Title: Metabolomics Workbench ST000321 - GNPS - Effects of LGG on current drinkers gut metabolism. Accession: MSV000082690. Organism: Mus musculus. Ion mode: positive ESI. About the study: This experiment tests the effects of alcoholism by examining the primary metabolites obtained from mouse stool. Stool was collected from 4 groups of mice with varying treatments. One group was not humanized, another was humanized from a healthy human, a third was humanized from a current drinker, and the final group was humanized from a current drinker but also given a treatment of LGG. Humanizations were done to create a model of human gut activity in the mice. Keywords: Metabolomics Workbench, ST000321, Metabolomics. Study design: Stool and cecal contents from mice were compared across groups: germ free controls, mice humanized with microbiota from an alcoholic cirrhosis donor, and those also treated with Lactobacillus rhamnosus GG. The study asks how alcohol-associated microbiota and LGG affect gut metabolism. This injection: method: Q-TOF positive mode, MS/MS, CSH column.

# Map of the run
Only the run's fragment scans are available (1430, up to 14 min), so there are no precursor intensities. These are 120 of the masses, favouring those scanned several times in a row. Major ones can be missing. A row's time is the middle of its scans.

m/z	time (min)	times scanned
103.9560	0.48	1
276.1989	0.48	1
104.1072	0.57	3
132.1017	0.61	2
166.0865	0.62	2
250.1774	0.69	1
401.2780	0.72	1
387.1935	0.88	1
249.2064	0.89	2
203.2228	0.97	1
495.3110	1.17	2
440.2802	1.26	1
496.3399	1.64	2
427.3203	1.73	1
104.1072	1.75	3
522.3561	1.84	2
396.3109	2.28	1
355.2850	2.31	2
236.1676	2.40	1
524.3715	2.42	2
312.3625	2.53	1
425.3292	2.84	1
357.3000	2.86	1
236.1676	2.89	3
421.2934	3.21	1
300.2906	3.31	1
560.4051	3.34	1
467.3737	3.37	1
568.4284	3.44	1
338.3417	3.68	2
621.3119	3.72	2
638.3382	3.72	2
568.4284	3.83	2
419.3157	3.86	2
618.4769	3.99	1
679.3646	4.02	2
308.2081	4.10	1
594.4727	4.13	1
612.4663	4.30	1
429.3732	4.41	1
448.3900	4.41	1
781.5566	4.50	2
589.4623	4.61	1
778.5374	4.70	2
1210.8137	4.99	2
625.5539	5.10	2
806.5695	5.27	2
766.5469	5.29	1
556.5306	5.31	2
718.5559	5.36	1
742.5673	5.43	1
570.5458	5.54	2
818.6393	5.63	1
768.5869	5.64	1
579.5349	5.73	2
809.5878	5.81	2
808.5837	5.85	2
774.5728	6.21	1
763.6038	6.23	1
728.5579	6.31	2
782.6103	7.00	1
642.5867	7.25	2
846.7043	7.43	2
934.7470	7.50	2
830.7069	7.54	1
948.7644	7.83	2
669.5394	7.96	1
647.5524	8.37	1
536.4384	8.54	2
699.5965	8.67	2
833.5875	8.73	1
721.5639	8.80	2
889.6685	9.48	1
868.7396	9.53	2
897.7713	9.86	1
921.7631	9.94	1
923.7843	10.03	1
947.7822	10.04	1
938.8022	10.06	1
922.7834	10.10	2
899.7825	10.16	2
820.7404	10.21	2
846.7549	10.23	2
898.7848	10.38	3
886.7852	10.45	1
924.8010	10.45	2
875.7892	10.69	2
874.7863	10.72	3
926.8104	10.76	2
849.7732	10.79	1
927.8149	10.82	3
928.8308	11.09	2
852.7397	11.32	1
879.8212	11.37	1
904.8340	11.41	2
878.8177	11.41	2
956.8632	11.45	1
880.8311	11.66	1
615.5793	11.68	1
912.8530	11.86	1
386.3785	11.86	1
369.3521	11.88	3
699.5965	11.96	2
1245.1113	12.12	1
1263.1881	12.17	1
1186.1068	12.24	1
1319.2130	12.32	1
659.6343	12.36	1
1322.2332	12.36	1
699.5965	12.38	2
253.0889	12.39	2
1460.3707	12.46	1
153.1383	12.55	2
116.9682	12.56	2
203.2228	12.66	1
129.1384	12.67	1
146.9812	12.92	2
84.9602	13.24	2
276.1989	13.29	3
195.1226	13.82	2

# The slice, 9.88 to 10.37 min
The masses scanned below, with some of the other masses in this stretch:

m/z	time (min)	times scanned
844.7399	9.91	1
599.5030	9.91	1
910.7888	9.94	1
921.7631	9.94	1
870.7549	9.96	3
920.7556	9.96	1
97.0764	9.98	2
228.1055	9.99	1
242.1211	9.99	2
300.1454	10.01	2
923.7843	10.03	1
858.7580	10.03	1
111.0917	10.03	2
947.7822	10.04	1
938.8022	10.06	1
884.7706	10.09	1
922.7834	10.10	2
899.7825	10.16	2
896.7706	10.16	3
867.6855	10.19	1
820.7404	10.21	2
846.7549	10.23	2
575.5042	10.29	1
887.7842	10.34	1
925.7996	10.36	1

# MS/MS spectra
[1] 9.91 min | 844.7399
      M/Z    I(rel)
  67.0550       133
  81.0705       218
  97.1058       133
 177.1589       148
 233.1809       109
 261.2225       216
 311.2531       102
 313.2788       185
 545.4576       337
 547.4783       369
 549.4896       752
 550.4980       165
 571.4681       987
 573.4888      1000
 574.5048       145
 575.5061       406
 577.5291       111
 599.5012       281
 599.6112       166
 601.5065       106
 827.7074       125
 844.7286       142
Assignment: Composition C53H98NO6+; not identified further.

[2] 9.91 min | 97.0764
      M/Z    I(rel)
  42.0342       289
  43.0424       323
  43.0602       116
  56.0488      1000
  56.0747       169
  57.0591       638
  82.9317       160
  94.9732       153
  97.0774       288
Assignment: Ion formula probably C5H9N2+.
Peak formulas, by exact mass: 56.0488 C3H6N+ | 42.0342 C2H4N+
Possible structures for C5H9N2 [M]+ (probability): 1,2,4-trimethyl-1,3-diazet-1-ium, CC1=NC(C)=[N+]1C, p=0.07 | C[N+]1(CC#N)CC1 (in silico), p=0.03 | none of these, p=0.90

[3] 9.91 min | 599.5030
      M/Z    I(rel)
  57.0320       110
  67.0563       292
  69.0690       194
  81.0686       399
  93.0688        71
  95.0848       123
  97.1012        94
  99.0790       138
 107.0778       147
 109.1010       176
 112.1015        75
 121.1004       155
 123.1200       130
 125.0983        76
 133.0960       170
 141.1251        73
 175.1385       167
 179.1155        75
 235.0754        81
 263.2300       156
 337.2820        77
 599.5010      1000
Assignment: Fragments with one fitting formula: 133.0960 C5H13N2O2+, 121.1004 C9H13+, 109.1010 C8H13+, 97.1012 C7H13+, 95.0848 C7H11+, 69.0690 C5H9+.

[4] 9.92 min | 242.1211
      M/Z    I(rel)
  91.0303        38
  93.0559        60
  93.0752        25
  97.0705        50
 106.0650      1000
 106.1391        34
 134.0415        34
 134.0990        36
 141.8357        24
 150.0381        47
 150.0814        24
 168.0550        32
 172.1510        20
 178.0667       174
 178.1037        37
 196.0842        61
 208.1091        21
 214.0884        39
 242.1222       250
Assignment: Ion formula probably C12H20NO2S+. The call may need more than this one scan.
Peak formulas, by exact mass: 242.1222 C12H20NO2S+ (precursor) | 178.0667 C10H12NS+ | 106.0650 C7H8N+

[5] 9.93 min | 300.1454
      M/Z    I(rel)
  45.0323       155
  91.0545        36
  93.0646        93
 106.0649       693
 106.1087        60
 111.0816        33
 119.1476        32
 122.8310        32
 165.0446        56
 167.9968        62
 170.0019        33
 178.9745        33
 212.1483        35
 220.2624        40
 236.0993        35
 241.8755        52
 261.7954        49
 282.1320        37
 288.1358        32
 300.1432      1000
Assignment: Candidate ion formulas, none certain: C14H22NO6+ 0.09. Fragments with one fitting formula: 106.0649 C7H8N+.

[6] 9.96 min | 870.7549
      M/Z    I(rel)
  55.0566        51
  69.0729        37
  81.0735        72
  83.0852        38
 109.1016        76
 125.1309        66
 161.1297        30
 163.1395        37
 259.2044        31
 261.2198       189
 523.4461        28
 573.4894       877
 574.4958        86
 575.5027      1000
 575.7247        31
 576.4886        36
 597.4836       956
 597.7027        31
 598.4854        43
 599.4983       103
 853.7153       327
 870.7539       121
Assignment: Ion C55H100NO6+, likely [M+NH4]+ of C55H96O6; structure open. Class: Glycerolipids.
Peak formulas, by exact mass: 870.7539 C55H100NO6+ (precursor) | 599.4983 C39H67O4+ | 597.4836 C39H65O4+ | 575.5027 C37H67O4+ | 261.2198 C18H29O+ | 109.1016 C8H13+

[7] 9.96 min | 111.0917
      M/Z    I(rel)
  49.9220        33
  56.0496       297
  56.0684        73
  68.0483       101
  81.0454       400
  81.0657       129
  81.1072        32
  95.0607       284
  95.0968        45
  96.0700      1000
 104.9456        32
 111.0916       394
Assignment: Composition C6H11N2+; not identified further.

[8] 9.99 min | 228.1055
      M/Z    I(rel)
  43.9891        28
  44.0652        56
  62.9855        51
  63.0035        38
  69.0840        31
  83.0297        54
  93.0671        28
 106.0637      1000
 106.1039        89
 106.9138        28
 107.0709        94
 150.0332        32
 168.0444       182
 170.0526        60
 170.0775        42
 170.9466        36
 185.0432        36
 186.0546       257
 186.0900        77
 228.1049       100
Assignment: Ion C11H18NO2S+, likely [M+H]+ of C11H17NO2S; structure open. A better scan would help confirm this.
Peak formulas, by exact mass: 228.1049 C11H18NO2S+ (precursor) | 106.0637 C7H8N+

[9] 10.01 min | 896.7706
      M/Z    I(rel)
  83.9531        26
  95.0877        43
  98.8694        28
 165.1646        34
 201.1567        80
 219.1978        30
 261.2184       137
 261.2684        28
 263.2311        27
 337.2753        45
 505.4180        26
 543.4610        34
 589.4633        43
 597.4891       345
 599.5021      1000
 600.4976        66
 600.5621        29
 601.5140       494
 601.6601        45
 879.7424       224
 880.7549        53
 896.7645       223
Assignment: Level 3: TG 54:6 | C57H98O6 | [M+NH4]+. Only the total of carbons and double bonds is known.
Peak formulas, by exact mass: 896.7645 C57H102NO6+ (precursor) | 879.7424 C57H99O6+ | 601.6601 C43H85+ | 601.5140 C39H69O4+ | 600.4976 C38H66NO4+ | 599.5021 C39H67O4+

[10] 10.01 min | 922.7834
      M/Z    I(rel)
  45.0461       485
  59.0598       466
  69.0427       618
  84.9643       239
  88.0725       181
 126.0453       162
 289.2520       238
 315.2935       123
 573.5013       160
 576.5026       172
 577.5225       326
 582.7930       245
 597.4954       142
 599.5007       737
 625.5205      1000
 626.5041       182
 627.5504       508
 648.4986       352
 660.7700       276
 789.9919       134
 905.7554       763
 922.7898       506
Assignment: triacylglycerol; TG 56:7; C59H100O6; [M+NH4]+.
Peak formulas, by exact mass: 922.7898 C59H104NO6+ (precursor) | 905.7554 C59H101O6+ | 599.5007 C39H67O4+ | 573.5013 C41H65O+ | 289.2520 C20H33O+ | 126.0453 C10H6+•

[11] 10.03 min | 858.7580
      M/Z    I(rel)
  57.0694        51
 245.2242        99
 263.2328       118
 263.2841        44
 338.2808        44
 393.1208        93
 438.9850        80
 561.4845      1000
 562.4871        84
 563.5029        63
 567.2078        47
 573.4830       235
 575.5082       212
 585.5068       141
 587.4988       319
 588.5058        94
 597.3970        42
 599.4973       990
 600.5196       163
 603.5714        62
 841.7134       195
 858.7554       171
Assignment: Composition C54H100NO6+; not identified further. Class: Glycerolipids.
Peak formulas, by exact mass: 858.7554 C54H100NO6+ (precursor) | 587.4988 C38H67O4+ | 585.5068 C35H69O6+ | 573.4830 C37H65O4+ | 563.5029 C36H67O4+ | 561.4845 C36H65O4+ | 57.0694 C4H9+

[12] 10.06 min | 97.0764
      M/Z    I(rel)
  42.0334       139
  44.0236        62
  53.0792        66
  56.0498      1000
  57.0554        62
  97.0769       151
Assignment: Composition C5H9N2+; not identified further.
Peak formulas, by exact mass: 56.0498 C3H6N+ | 42.0334 C2H4N+

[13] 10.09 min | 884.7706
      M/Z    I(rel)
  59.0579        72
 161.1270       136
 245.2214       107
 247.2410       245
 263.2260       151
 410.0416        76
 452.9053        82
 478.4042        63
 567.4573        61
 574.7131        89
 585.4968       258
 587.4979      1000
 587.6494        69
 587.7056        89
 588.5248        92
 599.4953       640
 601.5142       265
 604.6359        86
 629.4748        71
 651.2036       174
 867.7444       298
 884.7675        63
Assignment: Composition C56H102NO6+; not identified further.

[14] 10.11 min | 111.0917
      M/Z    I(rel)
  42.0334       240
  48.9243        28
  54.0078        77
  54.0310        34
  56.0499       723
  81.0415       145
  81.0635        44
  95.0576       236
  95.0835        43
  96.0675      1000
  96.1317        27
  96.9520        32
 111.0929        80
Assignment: Composition C6H11N2+; not identified further. Class: Azoles.
Peak formulas, by exact mass: 56.0499 C3H6N+ | 42.0334 C2H4N+

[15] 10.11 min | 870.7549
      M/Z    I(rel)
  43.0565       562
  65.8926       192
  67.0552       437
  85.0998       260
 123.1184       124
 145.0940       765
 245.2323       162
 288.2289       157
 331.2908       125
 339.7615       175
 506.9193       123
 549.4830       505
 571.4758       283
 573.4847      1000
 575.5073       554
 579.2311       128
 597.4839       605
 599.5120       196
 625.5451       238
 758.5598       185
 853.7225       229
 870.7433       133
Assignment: Composition C55H100NO6+; not identified further.

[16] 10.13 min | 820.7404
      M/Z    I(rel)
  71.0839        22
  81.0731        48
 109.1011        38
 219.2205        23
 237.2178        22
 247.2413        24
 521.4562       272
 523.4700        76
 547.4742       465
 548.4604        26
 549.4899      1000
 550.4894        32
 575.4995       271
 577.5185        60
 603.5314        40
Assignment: triacylglycerol; TG 48:2; C51H94O6; [M+NH4]+.
Peak formulas, by exact mass: 577.5185 C37H69O4+ | 575.4995 C37H67O4+ | 523.4700 C33H63O4+

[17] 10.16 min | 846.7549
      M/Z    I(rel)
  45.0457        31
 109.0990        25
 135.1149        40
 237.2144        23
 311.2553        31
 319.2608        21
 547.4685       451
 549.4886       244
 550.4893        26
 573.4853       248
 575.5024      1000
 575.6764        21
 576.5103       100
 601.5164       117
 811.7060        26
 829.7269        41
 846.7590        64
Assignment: triacylglycerol; TG 50:3; C53H96O6; [M+NH4]+.
Peak formulas, by exact mass: 846.7590 C53H100NO6+ (precursor) | 829.7269 C53H97O6+ | 601.5164 C39H69O4+ | 576.5103 C37H68O4+• | 575.5024 C37H67O4+ | 573.4853 C37H65O4+ | 547.4685 C35H63O4+

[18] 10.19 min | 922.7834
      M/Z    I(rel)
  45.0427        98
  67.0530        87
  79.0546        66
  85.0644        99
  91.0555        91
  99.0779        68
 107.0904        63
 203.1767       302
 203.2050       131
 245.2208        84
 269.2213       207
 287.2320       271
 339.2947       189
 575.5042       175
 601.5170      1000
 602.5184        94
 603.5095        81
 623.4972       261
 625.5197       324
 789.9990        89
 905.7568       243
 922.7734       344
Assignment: Level 3: TG 56:7 | C59H100O6 | [M+NH4]+.
Peak formulas, by exact mass: 922.7734 C59H104NO6+ (precursor) | 905.7568 C59H101O6+ | 603.5095 C42H67O2+ | 601.5170 C39H69O4+ | 575.5042 C40H65NO+• | 85.0644 C5H9O+ | 79.0546 C6H7+ | 67.0530 C5H7+

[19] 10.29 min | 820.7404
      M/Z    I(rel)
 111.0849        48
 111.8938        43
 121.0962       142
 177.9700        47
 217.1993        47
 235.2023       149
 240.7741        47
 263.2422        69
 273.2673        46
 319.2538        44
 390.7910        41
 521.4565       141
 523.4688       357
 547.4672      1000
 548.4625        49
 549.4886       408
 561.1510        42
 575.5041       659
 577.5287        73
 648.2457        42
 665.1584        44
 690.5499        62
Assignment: Level 3: TG 48:2 | C51H94O6 | [M+NH4]+.
Peak formulas, by exact mass: 523.4688 C33H63O4+

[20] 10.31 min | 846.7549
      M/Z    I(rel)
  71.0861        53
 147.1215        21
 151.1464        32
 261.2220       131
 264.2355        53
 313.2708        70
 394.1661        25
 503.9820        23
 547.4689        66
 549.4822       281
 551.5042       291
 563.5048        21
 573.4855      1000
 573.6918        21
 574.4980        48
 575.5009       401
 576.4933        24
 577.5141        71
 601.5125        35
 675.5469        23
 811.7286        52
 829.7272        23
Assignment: triacylglycerol; TG 50:3; C53H96O6; [M+NH4]+.
Peak formulas, by exact mass: 575.5009 C37H67O4+ | 573.4855 C37H65O4+ | 547.4689 C35H63O4+ | 71.0861 C5H11+

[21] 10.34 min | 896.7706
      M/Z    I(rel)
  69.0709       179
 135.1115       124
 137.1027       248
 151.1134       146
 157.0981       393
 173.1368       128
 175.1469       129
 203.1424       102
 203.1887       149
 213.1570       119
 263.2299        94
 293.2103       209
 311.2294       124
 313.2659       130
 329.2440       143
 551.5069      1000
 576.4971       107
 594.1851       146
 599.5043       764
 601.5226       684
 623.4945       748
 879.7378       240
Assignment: Composition C57H102NO6+; not identified further.

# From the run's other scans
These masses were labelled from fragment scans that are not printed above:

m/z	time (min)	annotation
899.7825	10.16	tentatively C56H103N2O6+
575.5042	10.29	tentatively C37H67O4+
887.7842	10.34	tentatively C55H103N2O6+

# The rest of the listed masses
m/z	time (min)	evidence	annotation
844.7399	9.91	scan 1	probably C53H98NO6+
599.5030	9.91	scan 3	unassigned
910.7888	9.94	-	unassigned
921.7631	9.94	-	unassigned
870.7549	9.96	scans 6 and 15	probably C55H96O6 [M+NH4]+
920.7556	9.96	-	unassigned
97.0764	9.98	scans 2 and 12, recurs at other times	tentatively C5H9N2+ (perhaps background, or a peak's tail)
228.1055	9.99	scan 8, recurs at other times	probably C11H17NO2S [M+H]+ (perhaps background, or a peak's tail)
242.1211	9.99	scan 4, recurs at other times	tentatively C12H20NO2S+ (perhaps background, or a peak's tail)
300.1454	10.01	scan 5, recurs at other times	unassigned (perhaps background, or a peak's tail)
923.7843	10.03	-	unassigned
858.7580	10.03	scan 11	C54H100NO6+
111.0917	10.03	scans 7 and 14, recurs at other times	probably C6H11N2+ (perhaps background, or a peak's tail)
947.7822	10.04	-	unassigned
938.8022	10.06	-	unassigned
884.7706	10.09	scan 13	probably C56H102NO6+
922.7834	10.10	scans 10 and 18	TG 56:7, C59H100O6 [M+NH4]+
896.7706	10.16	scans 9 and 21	TG 54:6, C57H98O6 [M+NH4]+
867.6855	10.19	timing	probably [M+K]+ of the molecule that gives 846.7549 (TG 50:3)
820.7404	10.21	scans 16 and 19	TG 48:2, C51H94O6 [M+NH4]+
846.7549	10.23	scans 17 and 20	TG 50:3, C53H96O6 [M+NH4]+
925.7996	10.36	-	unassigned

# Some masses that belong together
- At 10.23 min, 2 masses probably come from one molecule, TG 50:3 (C53H96O6): 846.7549 [M+NH4]+ and 867.6855 [M+K]+.